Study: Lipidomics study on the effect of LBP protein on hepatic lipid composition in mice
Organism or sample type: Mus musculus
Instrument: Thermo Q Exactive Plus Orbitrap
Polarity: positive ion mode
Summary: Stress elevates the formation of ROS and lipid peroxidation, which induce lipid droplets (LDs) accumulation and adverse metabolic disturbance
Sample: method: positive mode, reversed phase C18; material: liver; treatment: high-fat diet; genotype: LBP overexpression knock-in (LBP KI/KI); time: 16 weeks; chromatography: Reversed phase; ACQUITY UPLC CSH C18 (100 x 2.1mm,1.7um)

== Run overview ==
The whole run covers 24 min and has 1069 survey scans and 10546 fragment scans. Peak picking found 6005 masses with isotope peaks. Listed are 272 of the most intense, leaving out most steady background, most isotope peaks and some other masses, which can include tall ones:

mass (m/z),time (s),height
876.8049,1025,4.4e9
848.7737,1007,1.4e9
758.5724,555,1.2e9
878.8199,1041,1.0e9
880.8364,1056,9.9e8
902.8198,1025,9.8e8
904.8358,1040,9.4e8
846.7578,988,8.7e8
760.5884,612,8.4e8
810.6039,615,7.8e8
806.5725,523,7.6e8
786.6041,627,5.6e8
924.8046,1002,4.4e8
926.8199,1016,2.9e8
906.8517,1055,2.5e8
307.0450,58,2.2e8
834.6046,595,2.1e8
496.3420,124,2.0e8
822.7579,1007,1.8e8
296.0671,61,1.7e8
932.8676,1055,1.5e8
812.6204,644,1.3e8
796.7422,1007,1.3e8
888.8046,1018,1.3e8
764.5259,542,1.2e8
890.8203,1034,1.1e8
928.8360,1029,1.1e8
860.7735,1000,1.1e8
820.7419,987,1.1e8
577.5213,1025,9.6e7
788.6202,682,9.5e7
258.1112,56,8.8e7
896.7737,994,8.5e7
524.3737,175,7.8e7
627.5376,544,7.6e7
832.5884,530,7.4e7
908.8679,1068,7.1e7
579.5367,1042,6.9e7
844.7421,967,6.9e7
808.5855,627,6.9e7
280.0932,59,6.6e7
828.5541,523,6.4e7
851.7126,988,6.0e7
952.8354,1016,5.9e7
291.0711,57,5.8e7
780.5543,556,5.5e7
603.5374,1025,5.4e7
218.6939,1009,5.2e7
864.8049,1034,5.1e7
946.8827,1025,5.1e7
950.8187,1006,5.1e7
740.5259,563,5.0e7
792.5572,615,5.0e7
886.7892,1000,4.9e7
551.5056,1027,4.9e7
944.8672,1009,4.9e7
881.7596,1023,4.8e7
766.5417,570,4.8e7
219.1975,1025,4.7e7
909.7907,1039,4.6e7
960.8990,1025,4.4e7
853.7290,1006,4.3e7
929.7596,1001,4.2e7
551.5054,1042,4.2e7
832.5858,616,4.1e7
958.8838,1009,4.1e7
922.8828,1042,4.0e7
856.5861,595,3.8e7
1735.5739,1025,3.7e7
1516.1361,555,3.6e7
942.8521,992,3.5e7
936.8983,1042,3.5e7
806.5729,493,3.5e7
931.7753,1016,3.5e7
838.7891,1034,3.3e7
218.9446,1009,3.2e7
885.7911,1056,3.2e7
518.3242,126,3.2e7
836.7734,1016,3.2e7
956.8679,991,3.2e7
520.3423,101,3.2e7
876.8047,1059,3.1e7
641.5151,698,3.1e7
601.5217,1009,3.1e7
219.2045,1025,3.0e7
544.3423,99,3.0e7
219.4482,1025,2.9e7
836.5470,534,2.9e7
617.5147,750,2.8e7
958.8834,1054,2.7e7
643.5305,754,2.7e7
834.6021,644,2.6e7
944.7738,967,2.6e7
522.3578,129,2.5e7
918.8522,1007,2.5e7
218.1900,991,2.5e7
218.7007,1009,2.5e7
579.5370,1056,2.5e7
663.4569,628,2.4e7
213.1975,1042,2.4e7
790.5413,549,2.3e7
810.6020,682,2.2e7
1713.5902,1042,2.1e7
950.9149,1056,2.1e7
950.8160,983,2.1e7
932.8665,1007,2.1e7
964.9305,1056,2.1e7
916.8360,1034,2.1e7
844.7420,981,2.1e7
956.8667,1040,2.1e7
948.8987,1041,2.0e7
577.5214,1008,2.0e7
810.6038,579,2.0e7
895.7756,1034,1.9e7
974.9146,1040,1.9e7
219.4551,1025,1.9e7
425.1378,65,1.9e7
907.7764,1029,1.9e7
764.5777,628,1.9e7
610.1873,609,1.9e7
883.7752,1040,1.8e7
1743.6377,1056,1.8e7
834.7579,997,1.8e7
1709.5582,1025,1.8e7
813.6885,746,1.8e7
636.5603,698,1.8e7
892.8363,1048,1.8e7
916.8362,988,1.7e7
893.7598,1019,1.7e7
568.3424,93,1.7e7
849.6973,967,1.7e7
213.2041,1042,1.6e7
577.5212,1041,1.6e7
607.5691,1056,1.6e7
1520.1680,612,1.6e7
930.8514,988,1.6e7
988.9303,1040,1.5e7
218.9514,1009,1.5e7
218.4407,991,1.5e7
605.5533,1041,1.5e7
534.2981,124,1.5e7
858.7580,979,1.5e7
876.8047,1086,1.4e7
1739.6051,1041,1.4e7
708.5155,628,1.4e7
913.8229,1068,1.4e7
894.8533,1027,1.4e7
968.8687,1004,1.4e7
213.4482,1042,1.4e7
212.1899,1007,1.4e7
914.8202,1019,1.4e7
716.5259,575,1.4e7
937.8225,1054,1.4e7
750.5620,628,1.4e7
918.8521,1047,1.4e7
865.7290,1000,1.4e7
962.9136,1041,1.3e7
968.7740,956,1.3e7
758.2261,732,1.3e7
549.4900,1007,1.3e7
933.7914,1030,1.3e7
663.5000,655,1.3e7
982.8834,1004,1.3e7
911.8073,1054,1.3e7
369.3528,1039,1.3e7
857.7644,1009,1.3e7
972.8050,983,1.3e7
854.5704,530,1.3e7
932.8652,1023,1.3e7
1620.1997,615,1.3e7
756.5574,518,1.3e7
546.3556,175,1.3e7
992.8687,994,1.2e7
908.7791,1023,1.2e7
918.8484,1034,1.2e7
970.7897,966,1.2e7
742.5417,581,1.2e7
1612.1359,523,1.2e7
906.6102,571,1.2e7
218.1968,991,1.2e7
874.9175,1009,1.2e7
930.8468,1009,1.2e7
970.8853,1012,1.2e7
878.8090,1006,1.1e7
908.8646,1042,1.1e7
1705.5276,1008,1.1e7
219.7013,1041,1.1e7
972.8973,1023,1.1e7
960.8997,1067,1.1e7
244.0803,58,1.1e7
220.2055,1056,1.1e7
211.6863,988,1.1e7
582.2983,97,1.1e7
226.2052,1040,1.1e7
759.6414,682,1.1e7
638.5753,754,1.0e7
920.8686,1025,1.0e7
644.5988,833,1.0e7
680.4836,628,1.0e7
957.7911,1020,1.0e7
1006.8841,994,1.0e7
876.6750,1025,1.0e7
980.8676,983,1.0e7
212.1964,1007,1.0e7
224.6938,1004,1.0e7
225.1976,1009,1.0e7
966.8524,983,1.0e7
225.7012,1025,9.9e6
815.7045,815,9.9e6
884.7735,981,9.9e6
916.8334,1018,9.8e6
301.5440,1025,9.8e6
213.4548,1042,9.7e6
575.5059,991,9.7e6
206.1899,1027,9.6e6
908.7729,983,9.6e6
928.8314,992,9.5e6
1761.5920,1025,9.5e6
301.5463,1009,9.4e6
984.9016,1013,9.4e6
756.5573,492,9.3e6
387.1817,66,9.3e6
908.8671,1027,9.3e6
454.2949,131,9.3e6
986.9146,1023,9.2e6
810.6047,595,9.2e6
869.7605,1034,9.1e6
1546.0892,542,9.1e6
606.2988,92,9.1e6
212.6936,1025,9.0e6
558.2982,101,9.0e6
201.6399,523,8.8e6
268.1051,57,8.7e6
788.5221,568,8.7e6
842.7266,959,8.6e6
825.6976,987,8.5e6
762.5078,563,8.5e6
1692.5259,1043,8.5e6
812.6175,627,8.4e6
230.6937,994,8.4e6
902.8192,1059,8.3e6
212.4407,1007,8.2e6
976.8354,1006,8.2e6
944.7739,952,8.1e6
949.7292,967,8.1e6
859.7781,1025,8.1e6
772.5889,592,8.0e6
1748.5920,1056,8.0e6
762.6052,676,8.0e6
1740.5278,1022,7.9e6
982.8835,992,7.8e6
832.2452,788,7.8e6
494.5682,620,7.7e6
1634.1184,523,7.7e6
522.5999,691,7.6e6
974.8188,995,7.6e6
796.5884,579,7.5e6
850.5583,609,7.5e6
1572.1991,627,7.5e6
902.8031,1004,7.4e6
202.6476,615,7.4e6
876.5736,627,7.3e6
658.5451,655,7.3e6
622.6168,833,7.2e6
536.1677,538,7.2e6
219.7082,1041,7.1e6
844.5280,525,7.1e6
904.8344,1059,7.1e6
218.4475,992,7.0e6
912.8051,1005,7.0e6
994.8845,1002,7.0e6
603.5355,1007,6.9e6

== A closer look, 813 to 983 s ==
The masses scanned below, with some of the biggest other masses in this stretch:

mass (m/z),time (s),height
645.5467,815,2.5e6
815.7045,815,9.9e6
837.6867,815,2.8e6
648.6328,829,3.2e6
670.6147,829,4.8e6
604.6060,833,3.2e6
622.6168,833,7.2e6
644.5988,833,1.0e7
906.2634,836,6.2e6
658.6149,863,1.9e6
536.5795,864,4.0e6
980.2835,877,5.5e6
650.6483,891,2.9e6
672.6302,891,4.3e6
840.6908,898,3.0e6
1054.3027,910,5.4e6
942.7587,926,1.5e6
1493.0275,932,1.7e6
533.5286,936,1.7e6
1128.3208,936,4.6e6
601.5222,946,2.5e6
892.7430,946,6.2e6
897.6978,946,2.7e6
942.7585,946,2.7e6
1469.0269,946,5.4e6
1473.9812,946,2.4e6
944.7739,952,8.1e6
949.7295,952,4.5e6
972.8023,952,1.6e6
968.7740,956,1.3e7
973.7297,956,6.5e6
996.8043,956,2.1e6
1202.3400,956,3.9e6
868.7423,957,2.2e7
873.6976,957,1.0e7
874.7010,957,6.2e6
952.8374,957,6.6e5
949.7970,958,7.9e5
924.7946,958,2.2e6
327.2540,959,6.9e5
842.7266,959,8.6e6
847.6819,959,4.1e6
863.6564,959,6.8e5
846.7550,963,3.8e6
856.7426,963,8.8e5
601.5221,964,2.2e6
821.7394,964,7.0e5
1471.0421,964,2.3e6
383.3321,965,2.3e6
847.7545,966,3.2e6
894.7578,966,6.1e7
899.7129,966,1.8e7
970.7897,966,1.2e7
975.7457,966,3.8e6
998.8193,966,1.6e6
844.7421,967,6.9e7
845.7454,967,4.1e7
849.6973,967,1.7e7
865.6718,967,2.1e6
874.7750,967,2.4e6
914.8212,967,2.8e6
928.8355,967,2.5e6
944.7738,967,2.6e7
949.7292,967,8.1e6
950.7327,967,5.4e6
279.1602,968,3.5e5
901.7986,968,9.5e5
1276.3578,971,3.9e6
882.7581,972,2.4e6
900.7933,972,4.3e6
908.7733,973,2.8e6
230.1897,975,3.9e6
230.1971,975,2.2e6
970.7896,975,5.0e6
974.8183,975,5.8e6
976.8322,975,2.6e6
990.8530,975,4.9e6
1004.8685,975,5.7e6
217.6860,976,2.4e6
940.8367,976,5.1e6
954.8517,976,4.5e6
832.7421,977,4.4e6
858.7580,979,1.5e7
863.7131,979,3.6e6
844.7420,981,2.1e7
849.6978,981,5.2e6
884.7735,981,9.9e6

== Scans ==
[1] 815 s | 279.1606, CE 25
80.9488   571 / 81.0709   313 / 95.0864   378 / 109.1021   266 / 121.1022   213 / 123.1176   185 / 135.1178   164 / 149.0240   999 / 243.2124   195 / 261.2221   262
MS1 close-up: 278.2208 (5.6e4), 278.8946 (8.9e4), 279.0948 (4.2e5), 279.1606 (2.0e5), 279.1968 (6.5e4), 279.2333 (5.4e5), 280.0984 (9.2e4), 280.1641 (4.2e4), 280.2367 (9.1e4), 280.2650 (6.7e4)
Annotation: The ion is C16H23O4+. Confidence 1.00.
Annotated peaks:
  m/z 149.0240 C8H5O3+
  m/z 135.1178 C10H15+
  m/z 123.1176 C9H15+
  m/z 121.1022 C9H13+
  m/z 109.1021 C8H13+
  m/z 95.0864 C7H11+
  m/z 81.0709 C6H9+

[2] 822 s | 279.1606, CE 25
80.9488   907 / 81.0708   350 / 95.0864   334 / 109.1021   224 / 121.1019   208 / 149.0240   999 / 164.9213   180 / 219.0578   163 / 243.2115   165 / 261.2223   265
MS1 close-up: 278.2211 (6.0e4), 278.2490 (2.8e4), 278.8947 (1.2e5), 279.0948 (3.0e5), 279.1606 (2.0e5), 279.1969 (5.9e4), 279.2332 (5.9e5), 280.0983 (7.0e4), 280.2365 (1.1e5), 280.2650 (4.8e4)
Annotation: The ion is C16H23O4+. Confidence 1.00.
Chance of each structure for C16H22O4 [M+H]+:
  Dibutyl phthalate, CCCCOC(=O)c1ccccc1C(=O)OCCCC: 19%
  not listed: 81%
Annotated peaks:
  m/z 149.0240 C8H5O3+
  m/z 121.1019 C9H13+
  m/z 109.1021 C8H13+
  m/z 95.0864 C7H11+
  m/z 81.0708 C6H9+

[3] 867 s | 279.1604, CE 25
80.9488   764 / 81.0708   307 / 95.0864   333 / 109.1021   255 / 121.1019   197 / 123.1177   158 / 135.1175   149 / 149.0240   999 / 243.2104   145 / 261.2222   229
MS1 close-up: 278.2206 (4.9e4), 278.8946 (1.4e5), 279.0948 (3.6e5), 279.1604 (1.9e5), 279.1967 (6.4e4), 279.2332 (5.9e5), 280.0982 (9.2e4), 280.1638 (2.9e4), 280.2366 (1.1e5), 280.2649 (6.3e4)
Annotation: The ion is C16H23O4+. Confidence 1.00.
Annotated peaks:
  m/z 149.0240 C8H5O3+
  m/z 135.1175 C10H15+
  m/z 123.1177 C9H15+
  m/z 121.1019 C9H13+
  m/z 109.1021 C8H13+
  m/z 95.0864 C7H11+
  m/z 81.0708 C6H9+

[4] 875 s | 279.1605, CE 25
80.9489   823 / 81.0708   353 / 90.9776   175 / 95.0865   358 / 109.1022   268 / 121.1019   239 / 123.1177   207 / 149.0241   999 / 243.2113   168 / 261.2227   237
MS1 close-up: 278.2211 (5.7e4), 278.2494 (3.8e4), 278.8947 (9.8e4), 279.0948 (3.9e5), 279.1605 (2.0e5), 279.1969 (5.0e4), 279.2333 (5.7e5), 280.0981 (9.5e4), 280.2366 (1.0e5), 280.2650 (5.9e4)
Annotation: The ion is C16H23O4+. Confidence 0.99.
Annotated peaks:
  m/z 149.0241 C8H5O3+
  m/z 123.1177 C9H15+
  m/z 121.1019 C9H13+
  m/z 109.1022 C8H13+
  m/z 95.0865 C7H11+
  m/z 81.0708 C6H9+

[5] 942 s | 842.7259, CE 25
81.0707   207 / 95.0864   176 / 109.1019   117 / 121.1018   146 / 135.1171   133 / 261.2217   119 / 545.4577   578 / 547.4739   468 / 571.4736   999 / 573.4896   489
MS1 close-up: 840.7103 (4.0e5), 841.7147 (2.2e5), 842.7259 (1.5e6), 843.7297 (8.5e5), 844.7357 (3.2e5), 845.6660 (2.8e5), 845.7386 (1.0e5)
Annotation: Lipid: TG 50:5 (C53H92O6, [M+NH4]+).
Annotated peaks:
  m/z 135.1171 C10H15+
  m/z 121.1018 C9H13+
  m/z 109.1019 C8H13+
  m/z 95.0864 C7H11+
  m/z 81.0707 C6H9+

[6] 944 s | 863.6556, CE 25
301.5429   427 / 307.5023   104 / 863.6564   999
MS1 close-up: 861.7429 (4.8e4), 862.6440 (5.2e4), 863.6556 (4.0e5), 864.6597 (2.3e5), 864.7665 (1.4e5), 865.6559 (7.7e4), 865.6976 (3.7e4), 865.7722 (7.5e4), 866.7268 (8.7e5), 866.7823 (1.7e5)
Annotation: Appears at about the same time as scan 5, and the two masses fit one molecule, C53H92O6, as [M+NH4]+ there and [M+K]+ here. That would make the ion C53H92KO6+.

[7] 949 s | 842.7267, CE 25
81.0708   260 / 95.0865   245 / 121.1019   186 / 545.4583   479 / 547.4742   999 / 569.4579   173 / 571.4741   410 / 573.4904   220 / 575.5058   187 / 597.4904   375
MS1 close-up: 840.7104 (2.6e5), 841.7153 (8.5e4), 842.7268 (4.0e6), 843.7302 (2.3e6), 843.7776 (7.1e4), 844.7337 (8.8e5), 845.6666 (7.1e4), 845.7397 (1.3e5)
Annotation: Lipid: TG 50:5 (C53H92O6, [M+NH4]+).
Annotated peaks:
  m/z 597.4904 C39H65O4+
  m/z 573.4904 C37H65O4+
  m/z 121.1019 C9H13+
  m/z 95.0865 C7H11+
  m/z 81.0708 C6H9+

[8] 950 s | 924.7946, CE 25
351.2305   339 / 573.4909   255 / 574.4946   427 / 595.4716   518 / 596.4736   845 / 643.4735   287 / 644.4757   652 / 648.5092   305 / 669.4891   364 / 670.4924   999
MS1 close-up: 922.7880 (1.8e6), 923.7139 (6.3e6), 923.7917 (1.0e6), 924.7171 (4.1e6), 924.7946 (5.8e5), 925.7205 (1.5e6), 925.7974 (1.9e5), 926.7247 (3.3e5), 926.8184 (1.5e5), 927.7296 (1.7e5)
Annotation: Best ion formula, uncertain: C59H104NO6+. What was isolated is the M+2 isotope of that ion. The spectrum may be mixed.

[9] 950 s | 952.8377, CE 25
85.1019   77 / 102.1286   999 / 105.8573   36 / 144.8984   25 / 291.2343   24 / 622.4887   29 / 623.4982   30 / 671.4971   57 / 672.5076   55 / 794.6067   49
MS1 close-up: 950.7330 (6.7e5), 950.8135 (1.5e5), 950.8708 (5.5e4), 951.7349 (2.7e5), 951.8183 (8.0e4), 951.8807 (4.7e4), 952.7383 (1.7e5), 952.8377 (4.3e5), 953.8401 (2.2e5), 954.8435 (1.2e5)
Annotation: The ion is C61H110NO6+. Confidence 0.91.
Annotated peaks:
  m/z 85.1019 C6H13+

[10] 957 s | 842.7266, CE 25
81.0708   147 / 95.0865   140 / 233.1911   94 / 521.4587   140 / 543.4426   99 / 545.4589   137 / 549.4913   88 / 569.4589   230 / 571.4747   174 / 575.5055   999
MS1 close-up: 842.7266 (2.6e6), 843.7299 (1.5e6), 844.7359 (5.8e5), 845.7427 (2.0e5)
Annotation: triacylglycerol; TG 50:5; C53H92O6; [M+NH4]+. Only the total of carbons and double bonds is known.
Annotated peaks:
  m/z 571.4747 C37H63O4+
  m/z 569.4589 C37H61O4+
  m/z 549.4913 C35H65O4+
  m/z 545.4589 C35H61O4+
  m/z 521.4587 C33H61O4+
  m/z 233.1911 C16H25O+
  m/z 95.0865 C7H11+
  m/z 81.0708 C6H9+

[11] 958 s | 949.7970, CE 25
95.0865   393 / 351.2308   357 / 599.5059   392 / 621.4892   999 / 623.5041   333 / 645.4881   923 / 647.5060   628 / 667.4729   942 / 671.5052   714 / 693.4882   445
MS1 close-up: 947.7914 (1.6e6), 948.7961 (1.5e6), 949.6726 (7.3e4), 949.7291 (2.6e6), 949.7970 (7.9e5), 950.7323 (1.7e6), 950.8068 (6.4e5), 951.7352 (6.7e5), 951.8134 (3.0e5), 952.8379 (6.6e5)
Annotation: Best ion formula, uncertain: C60H105N2O6+. Another ion of the same compound would help confirm this. Confidence 0.74. The spectrum may be mixed.
Annotated peaks:
  m/z 671.5052 C40H67N2O6+
  m/z 667.4729 C40H63N2O6+
  m/z 647.5060 C38H67N2O6+
  m/z 645.4881 C38H65N2O6+
  m/z 623.5041 C36H67N2O6+
  m/z 621.4892 C36H65N2O6+
  m/z 599.5059 C34H67N2O6+
  m/z 351.2308 C19H31N2O4+
  m/z 95.0865 C7H11+

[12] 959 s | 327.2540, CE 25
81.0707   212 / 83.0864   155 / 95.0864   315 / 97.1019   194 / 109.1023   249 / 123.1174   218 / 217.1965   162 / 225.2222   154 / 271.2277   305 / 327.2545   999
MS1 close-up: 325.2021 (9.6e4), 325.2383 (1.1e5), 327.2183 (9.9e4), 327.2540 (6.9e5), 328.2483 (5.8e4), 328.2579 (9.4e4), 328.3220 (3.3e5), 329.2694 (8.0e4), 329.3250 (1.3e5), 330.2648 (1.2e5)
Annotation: The ion is C19H35O4+. Confidence 0.97.
Annotated peaks:
  m/z 327.2545 C19H35O4+ precursor
  m/z 225.2222 C15H29O+
  m/z 217.1965 C16H25+
  m/z 123.1174 C9H15+
  m/z 109.1023 C8H13+
  m/z 97.1019 C7H13+
  m/z 95.0864 C7H11+
  m/z 83.0864 C6H11+
  m/z 81.0707 C6H9+

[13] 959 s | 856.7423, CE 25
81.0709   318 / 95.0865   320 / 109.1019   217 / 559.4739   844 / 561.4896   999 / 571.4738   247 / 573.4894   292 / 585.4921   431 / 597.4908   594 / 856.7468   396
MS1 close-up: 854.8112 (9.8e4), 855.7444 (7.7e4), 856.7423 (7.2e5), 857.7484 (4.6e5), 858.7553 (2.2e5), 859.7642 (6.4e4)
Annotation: Level 3: TG 51:5 | C54H94O6 | [M+NH4]+. Sum composition; the individual chains are not resolved.
Annotated peaks:
  m/z 856.7468 C54H98NO6+ precursor
  m/z 597.4908 C39H65O4+
  m/z 585.4921 C38H65O4+
  m/z 109.1019 C8H13+
  m/z 95.0865 C7H11+
  m/z 81.0709 C6H9+

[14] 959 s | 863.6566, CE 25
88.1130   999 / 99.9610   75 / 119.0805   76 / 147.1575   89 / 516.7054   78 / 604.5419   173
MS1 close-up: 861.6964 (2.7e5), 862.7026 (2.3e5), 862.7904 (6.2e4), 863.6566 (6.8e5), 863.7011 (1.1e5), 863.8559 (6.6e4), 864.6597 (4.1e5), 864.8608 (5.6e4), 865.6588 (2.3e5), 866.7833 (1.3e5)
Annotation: This mass peaks at the same time as that of scan 5, and together they fit one molecule, C53H92O6, as [M+NH4]+ there and [M+K]+ here. The ion is then C53H92KO6+.

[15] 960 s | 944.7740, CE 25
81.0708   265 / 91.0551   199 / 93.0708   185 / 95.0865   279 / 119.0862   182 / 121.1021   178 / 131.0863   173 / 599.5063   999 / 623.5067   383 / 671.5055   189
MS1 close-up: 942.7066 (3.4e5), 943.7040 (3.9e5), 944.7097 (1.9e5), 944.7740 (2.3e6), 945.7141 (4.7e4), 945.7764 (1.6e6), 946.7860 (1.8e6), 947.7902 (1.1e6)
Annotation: [M+NH4]+ of TG 58:10, C61H98O6 (rule-based lipid annotation).
Annotated peaks:
  m/z 623.5067 C41H67O4+
  m/z 599.5063 C39H67O4+
  m/z 131.0863 C10H11+
  m/z 121.1021 C9H13+
  m/z 119.0862 C9H11+
  m/z 95.0865 C7H11+
  m/z 93.0708 C7H9+
  m/z 91.0551 C7H7+
  m/z 81.0708 C6H9+

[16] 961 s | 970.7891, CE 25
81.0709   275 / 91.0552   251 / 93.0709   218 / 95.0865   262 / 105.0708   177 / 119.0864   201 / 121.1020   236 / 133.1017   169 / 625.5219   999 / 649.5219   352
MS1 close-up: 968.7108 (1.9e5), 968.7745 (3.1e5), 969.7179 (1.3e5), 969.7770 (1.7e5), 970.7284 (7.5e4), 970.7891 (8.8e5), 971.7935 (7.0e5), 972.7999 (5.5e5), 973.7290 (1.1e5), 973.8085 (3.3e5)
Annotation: C63H104NO6+; most likely C63H100O6 as [M+NH4]+. No structure assigned. Confidence 0.96. Likely class: Glycerolipids.
Annotated peaks:
  m/z 649.5219 C43H69O4+
  m/z 625.5219 C41H69O4+
  m/z 133.1017 C10H13+
  m/z 121.1020 C9H13+
  m/z 119.0864 C9H11+
  m/z 105.0708 C8H9+
  m/z 95.0865 C7H11+
  m/z 93.0709 C7H9+
  m/z 91.0552 C7H7+
  m/z 81.0709 C6H9+

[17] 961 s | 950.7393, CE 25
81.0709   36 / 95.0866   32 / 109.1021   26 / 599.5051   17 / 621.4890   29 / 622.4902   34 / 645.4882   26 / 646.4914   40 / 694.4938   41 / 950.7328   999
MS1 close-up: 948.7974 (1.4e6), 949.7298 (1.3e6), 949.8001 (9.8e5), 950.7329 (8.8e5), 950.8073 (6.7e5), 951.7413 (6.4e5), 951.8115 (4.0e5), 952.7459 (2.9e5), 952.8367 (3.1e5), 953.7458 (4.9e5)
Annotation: Small ions: 109.1021 C8H13+, 95.0866 C7H11+, 81.0709 C6H9+. No formula scored well. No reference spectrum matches.

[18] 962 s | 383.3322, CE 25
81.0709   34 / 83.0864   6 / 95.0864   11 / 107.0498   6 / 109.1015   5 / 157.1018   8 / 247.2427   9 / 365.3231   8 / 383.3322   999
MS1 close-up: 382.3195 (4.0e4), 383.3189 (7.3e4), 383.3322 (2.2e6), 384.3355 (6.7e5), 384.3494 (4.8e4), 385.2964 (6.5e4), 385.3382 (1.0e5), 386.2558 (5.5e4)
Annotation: The ion is C27H43O+. Confidence 1.00. Likely class: Steroids and steroid derivatives.
Annotated peaks:
  m/z 383.3322 C27H43O+ precursor
  m/z 365.3231 C27H41+ (loss of H2O)
  m/z 157.1018 C12H13+
  m/z 109.1015 C8H13+
  m/z 107.0498 C7H7O+
  m/z 95.0864 C7H11+
  m/z 83.0864 C6H11+
  m/z 81.0709 C6H9+

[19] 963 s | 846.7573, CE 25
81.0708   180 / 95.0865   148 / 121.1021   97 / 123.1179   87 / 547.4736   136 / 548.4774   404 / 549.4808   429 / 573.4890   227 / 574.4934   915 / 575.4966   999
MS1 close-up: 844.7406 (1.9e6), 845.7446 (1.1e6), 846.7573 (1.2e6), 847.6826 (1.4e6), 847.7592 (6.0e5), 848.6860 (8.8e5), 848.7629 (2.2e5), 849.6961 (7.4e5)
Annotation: The ion is C53H100NO6+. Confidence 0.92. Likely class: Glycerolipids. This scan alone may not settle the call.
Annotated peaks:
  m/z 575.4966 C36H65NO4+•
  m/z 549.4808 C34H63NO4+•
  m/z 123.1179 C9H15+
  m/z 121.1021 C9H13+
  m/z 95.0865 C7H11+
  m/z 81.0708 C6H9+

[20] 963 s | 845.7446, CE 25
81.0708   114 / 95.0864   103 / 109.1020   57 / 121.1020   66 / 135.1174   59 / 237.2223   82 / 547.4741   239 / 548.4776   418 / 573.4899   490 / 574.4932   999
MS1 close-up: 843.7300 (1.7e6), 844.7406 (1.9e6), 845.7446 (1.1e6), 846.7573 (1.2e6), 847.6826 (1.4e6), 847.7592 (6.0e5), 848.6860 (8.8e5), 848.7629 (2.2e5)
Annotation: The ion is C53H98NO6+. What was isolated is the M+1 isotope of that ion.

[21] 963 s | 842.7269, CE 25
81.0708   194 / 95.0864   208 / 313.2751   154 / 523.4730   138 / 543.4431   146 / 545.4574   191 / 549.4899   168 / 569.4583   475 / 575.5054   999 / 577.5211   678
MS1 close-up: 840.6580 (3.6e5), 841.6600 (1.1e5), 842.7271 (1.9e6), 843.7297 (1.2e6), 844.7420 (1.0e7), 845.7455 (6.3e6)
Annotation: Level 3: TG 50:5 | C53H92O6 | [M+NH4]+.
Annotated peaks:
  m/z 313.2751 C19H37O3+
  m/z 95.0864 C7H11+
  m/z 81.0708 C6H9+

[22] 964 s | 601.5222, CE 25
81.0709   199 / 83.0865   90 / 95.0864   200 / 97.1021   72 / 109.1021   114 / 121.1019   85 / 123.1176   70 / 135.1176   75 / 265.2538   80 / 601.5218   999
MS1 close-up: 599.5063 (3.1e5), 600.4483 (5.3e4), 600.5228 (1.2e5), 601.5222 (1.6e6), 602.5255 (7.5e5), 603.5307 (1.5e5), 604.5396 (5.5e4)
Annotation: The ion is C39H69O4+. Confidence 1.00. Likely class: Glycerolipids.
Annotated peaks:
  m/z 601.5218 C39H69O4+ precursor
  m/z 265.2538 C18H33O+
  m/z 135.1176 C10H15+
  m/z 123.1176 C9H15+
  m/z 121.1019 C9H13+
  m/z 109.1021 C8H13+
  m/z 97.1021 C7H13+
  m/z 95.0864 C7H11+
  m/z 83.0865 C6H11+
  m/z 81.0709 C6H9+

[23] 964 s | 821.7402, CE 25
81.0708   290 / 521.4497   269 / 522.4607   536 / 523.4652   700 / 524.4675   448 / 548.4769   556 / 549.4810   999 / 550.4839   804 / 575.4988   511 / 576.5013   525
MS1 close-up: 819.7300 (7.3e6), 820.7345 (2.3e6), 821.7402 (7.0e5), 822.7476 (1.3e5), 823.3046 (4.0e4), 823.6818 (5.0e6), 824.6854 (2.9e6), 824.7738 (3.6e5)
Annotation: Best ion formula, uncertain: C50H97N2O6+. Another ion of the same compound would help confirm this. Confidence 0.89.
Annotated peaks:
  m/z 576.5013 C36H66NO4+
  m/z 549.4810 C34H63NO4+•
  m/z 521.4497 C32H59NO4+•
  m/z 81.0708 C6H9+

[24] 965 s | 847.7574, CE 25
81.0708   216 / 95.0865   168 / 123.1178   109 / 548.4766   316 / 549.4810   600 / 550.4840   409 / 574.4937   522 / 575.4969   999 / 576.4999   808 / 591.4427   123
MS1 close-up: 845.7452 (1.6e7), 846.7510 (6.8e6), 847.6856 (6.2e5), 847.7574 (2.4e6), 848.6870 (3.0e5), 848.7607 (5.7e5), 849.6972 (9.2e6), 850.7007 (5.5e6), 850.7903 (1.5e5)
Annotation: The ion is C53H100NO6+. Confidence 0.91. Likely class: Glycerolipids. What was isolated is the M+1 isotope of that ion.

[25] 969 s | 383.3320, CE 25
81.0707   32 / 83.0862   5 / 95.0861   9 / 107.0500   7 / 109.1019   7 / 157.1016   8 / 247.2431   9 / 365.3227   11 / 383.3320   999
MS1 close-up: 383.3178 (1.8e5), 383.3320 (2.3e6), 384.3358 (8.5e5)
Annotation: The ion is C27H43O+. Confidence 1.00. Likely class: Steroids and steroid derivatives.
Annotated peaks:
  m/z 383.3320 C27H43O+ precursor
  m/z 365.3227 C27H41+ (loss of H2O)
  m/z 157.1016 C12H13+
  m/z 109.1019 C8H13+
  m/z 107.0500 C7H7O+
  m/z 95.0861 C7H11+
  m/z 83.0862 C6H11+
  m/z 81.0707 C6H9+

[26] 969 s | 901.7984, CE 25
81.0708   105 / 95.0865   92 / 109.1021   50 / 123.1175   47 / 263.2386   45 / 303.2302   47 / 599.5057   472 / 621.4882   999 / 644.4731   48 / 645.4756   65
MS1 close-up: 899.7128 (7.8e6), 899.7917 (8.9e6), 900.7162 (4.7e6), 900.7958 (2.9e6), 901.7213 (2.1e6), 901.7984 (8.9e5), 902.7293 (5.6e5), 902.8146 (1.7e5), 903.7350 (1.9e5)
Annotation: The ion is C56H105N2O6+. Another ion of the same compound would help confirm this. Confidence 0.94.
Annotated peaks:
  m/z 621.4882 C36H65N2O6+
  m/z 599.5057 C34H67N2O6+
  m/z 303.2302 C15H31N2O4+
  m/z 263.2386 C18H31O+
  m/z 123.1175 C9H15+
  m/z 109.1021 C8H13+
  m/z 95.0865 C7H11+
  m/z 81.0708 C6H9+

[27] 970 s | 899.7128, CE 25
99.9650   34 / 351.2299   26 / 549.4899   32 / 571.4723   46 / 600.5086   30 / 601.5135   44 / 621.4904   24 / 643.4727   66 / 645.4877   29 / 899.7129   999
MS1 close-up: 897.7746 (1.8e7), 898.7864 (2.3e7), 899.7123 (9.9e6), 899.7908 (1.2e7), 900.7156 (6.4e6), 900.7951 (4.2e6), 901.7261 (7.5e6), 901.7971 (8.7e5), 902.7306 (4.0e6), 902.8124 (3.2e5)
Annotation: Best ion formula, uncertain: C57H96NaO6+. The spectrum may be mixed.
Annotated peaks:
  m/z 899.7129 C57H96NaO6+ precursor
  m/z 643.4727 C41H64NaO4+
  m/z 621.4904 C39H66NaO4+
  m/z 571.4723 C35H64NaO4+
  m/z 549.4899 C33H66NaO4+

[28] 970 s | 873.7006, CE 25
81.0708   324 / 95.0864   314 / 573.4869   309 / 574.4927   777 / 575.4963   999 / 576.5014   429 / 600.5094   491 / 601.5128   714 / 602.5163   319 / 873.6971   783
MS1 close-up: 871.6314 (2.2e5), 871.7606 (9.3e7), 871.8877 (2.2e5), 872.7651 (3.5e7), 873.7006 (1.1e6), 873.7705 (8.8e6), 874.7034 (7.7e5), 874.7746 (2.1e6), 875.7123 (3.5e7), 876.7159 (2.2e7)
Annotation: The ion is C55H94NaO6+. This scan alone may not settle the call. The spectrum may be mixed.

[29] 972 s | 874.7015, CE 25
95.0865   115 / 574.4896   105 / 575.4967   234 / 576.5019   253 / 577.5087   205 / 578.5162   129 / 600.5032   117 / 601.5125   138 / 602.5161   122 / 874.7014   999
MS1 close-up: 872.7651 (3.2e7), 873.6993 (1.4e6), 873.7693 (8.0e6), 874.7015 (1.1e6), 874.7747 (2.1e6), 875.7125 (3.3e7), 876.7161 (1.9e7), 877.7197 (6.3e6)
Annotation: The ion is C55H94NaO6+. What was isolated is the M+1 isotope of that ion. The spectrum may be mixed.

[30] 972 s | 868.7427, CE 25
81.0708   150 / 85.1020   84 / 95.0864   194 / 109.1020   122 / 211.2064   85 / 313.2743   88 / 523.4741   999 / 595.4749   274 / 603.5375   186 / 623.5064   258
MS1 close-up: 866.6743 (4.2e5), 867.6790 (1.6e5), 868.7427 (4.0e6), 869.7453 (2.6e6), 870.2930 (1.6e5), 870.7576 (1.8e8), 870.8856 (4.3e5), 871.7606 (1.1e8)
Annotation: triacylglycerol; TG 52:6; C55H94O6; [M+NH4]+.
Annotated peaks:
  m/z 623.5064 C41H67O4+
  m/z 603.5375 C39H71O4+
  m/z 595.4749 C39H63O4+
  m/z 109.1020 C8H13+
  m/z 95.0864 C7H11+
  m/z 85.1020 C6H13+
  m/z 81.0708 C6H9+

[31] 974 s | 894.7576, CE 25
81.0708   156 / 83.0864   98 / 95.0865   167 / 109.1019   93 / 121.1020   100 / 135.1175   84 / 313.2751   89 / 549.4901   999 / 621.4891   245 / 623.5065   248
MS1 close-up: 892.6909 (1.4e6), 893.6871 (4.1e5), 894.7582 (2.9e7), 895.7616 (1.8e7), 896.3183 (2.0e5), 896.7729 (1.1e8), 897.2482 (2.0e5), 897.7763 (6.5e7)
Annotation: Lipid: TG 54:7 (C57H96O6, [M+NH4]+).
Annotated peaks:
  m/z 623.5065 C41H67O4+
  m/z 313.2751 C19H37O3+
  m/z 135.1175 C10H15+
  m/z 121.1020 C9H13+
  m/z 109.1019 C8H13+
  m/z 95.0865 C7H11+
  m/z 83.0864 C6H11+
  m/z 81.0708 C6H9+

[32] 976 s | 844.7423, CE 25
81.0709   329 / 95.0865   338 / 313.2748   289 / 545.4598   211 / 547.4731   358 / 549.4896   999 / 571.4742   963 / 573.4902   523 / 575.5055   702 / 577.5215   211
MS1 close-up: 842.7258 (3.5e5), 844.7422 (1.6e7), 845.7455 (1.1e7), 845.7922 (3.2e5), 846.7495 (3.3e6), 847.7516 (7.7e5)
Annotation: Level 3: TG 50:4 | C53H94O6 | [M+NH4]+.
Annotated peaks:
  m/z 577.5215 C37H69O4+
  m/z 573.4902 C37H65O4+
  m/z 545.4598 C35H61O4+
  m/z 95.0865 C7H11+
  m/z 81.0709 C6H9+

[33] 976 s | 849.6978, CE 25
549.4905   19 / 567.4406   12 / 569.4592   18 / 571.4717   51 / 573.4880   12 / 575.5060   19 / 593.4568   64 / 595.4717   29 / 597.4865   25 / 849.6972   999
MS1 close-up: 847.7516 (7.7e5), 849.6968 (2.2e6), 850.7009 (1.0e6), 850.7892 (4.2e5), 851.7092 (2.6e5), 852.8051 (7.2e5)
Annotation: Comes out with scan 32, and the two masses fit one molecule, C53H94O6, as [M+NH4]+ there and [M+Na]+ here. That would make the ion C53H94NaO6+.
Annotated peaks:
  m/z 849.6972 C53H94NaO6+ precursor
  m/z 593.4568 C37H62NaO4+
  m/z 573.4880 C35H66NaO4+

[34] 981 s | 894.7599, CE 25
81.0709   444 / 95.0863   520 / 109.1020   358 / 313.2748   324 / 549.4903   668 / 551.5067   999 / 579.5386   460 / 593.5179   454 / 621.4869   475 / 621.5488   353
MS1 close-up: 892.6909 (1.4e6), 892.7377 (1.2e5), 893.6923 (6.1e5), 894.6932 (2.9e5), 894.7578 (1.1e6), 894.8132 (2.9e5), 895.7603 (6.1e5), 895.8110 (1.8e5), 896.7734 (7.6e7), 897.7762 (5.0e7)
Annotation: C57H100NO6+; most likely C57H96O6 as [M+NH4]+. No structure assigned. Confidence 0.91. Likely class: Glycerolipids. This scan alone may not settle the call.
Annotated peaks:
  m/z 621.5488 C39H73O5+
  m/z 593.5179 C37H69O5+
  m/z 579.5386 C37H71O4+
  m/z 551.5067 C35H67O4+
  m/z 549.4903 C35H65O4+
  m/z 109.1020 C8H13+
  m/z 95.0863 C7H11+
  m/z 81.0709 C6H9+

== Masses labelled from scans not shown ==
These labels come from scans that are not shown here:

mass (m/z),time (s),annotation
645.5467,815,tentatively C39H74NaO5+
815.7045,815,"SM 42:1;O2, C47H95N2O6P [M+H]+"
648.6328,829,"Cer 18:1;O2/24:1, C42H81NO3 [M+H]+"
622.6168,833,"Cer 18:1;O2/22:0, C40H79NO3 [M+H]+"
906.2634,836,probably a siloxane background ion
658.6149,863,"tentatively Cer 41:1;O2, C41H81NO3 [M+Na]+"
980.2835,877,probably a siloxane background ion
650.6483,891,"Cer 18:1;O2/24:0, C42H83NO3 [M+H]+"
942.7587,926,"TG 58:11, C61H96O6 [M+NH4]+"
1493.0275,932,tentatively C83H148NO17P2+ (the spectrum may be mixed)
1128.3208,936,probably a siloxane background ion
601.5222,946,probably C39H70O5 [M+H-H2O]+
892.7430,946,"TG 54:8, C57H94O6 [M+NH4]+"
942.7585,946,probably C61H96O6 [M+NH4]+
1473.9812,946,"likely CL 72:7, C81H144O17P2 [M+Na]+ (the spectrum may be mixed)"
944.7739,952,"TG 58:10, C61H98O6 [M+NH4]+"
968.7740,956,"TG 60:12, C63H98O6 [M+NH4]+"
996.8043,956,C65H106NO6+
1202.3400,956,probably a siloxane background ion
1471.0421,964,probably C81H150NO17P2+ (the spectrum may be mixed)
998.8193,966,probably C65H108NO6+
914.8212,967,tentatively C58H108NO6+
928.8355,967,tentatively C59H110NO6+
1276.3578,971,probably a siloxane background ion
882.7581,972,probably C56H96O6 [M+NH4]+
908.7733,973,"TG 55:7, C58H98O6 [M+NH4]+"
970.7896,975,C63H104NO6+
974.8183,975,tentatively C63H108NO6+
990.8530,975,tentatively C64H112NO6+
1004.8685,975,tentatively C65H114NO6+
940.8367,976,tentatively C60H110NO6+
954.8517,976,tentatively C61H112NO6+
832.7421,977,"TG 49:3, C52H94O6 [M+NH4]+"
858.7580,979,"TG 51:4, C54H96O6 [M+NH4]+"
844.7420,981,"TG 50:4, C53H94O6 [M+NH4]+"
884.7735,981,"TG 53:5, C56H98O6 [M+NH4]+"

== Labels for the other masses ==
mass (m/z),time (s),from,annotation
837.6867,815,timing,probably [M+Na]+ of the molecule that gives 815.7045 (SM 42:1;O2)
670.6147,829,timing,probably [M+Na]+ of the molecule that gives 648.6328 (Cer 18:1;O2/24:1)
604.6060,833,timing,probably [M+H-H2O]+ of the molecule that gives 622.6168 (Cer 18:1;O2/22:0)
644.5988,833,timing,probably [M+Na]+ of the molecule that gives 622.6168 (Cer 18:1;O2/22:0)
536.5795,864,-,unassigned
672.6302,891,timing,probably [M+Na]+ of the molecule that gives 650.6483 (Cer 18:1;O2/24:0)
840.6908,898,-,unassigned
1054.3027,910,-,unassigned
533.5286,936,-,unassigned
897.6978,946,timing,probably [M+Na]+ of the molecule that gives 892.7430 (TG 54:8)
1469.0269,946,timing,probably [M+NH4]+ of the molecule that gives 1473.9812 (likely CL 72:7)
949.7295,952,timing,probably [M+Na]+ of the molecule that gives 944.7739 (TG 58:10)
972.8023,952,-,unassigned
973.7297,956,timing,probably [M+Na]+ of the molecule that gives 968.7740 (TG 60:12)
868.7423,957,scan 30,"TG 52:6, C55H94O6 [M+NH4]+"
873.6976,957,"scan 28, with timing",probably [M+Na]+ of the molecule that gives 868.7423 (TG 52:6)
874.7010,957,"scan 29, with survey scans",probably an isotope peak of 873.6976
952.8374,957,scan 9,C61H110NO6+
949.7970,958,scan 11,tentatively C60H105N2O6+ (the spectrum may be mixed)
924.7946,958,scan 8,perhaps an isotope peak of C59H104NO6+
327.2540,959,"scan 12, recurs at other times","C19H35O4+ (perhaps background, or a peak's tail)"
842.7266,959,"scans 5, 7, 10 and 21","TG 50:5, C53H92O6 [M+NH4]+"
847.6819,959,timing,probably [M+Na]+ of the molecule that gives 842.7266 (TG 50:5)
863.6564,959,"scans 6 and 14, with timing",probably [M+K]+ of the molecule that gives 842.7266 (TG 50:5)
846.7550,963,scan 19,probably C53H100NO6+
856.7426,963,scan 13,"TG 51:5, C54H94O6 [M+NH4]+"
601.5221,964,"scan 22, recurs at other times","C39H69O4+ (perhaps background, or a peak's tail)"
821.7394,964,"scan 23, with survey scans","probably an isotope peak of 818.7264, and not the ion that its scan alone suggests"
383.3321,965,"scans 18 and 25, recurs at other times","C27H43O+ (perhaps background, or a peak's tail)"
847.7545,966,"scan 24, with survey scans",probably an isotope peak of 844.7421
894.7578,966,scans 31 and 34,"TG 54:7, C57H96O6 [M+NH4]+"
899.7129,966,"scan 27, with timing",probably [M+Na]+ of the molecule that gives 894.7578 (TG 54:7)
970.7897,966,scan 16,probably C63H100O6 [M+NH4]+
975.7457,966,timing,probably [M+Na]+ of the molecule that gives 970.7897 (C63H100O6)
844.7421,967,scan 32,"TG 50:4, C53H94O6 [M+NH4]+"
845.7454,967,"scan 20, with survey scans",probably an isotope peak of 844.7421
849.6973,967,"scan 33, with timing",probably [M+Na]+ of the molecule that gives 844.7421 (TG 50:4)
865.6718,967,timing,probably [M+K]+ of the molecule that gives 844.7421 (TG 50:4)
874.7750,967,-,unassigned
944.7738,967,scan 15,"TG 58:10, C61H98O6 [M+NH4]+"
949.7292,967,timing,probably [M+Na]+ of the molecule that gives 944.7738 (TG 58:10)
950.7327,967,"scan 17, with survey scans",probably an isotope peak of 949.7292
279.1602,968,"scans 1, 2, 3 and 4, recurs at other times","C16H23O4+ (perhaps background, or a peak's tail)"
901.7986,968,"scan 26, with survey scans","probably an isotope peak of 900.7933, and not the ion that its scan alone suggests"
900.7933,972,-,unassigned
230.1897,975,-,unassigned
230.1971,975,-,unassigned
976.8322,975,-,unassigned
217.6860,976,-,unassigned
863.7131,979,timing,probably [M+Na]+ of the molecule that gives 858.7580 (TG 51:4)
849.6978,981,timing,probably [M+Na]+ of the molecule that gives 844.7420 (TG 50:4)

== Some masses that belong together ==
- At 815 s, 2 masses probably come from one molecule, SM 42:1;O2 (C47H95N2O6P): 815.7045 [M+H]+ and 837.6867 [M+Na]+.
- At 829 s, 2 masses probably come from one molecule, Cer 18:1;O2/24:1 (C42H81NO3): 648.6328 [M+H]+ and 670.6147 [M+Na]+.
- At 833 s, 3 masses probably come from one molecule, Cer 18:1;O2/22:0 (C40H79NO3): 622.6168 [M+H]+, 644.5988 [M+Na]+ and 604.6060 [M+H-H2O]+.
- At 891 s, 2 masses probably come from one molecule, Cer 18:1;O2/24:0 (C42H83NO3): 650.6483 [M+H]+ and 672.6302 [M+Na]+.
- At 946 s, 2 masses probably come from one molecule, TG 54:8 (C57H94O6): 892.7430 [M+NH4]+ and 897.6978 [M+Na]+.
- At 946 s, 2 masses probably come from one molecule, likely CL 72:7 (C81H144O17P2): 1473.9812 [M+Na]+ and 1469.0269 [M+NH4]+.
- At 952 s, 2 masses probably come from one molecule, TG 58:10 (C61H98O6): 944.7739 [M+NH4]+ and 949.7295 [M+Na]+.
- At 956 s, 2 masses probably come from one molecule, TG 60:12 (C63H98O6): 968.7740 [M+NH4]+ and 973.7297 [M+Na]+.
- At 957 s, 2 masses probably come from one molecule, TG 52:6 (C55H94O6): 868.7423 [M+NH4]+ and 873.6976 [M+Na]+.
- At 959 s, 3 masses probably come from one molecule, TG 50:5 (C53H92O6): 842.7266 [M+NH4]+, 847.6819 [M+Na]+ and 863.6564 [M+K]+.
- At 966 s, 2 masses probably come from one molecule, TG 54:7 (C57H96O6): 894.7578 [M+NH4]+ and 899.7129 [M+Na]+.
- At 966 s, 2 masses probably come from one molecule, C63H100O6: 970.7897 [M+NH4]+ and 975.7457 [M+Na]+.
- At 967 s, 3 masses probably come from one molecule, TG 50:4 (C53H94O6): 844.7421 [M+NH4]+, 849.6973 [M+Na]+ and 865.6718 [M+K]+.
- At 967 s, 2 masses probably come from one molecule, TG 58:10 (C61H98O6): 944.7738 [M+NH4]+ and 949.7292 [M+Na]+.
- At 979 s, 2 masses probably come from one molecule, TG 51:4 (C54H96O6): 858.7580 [M+NH4]+ and 863.7131 [M+Na]+.
- At 981 s, 2 masses probably come from one molecule, TG 50:4 (C53H94O6): 844.7420 [M+NH4]+ and 849.6978 [M+Na]+.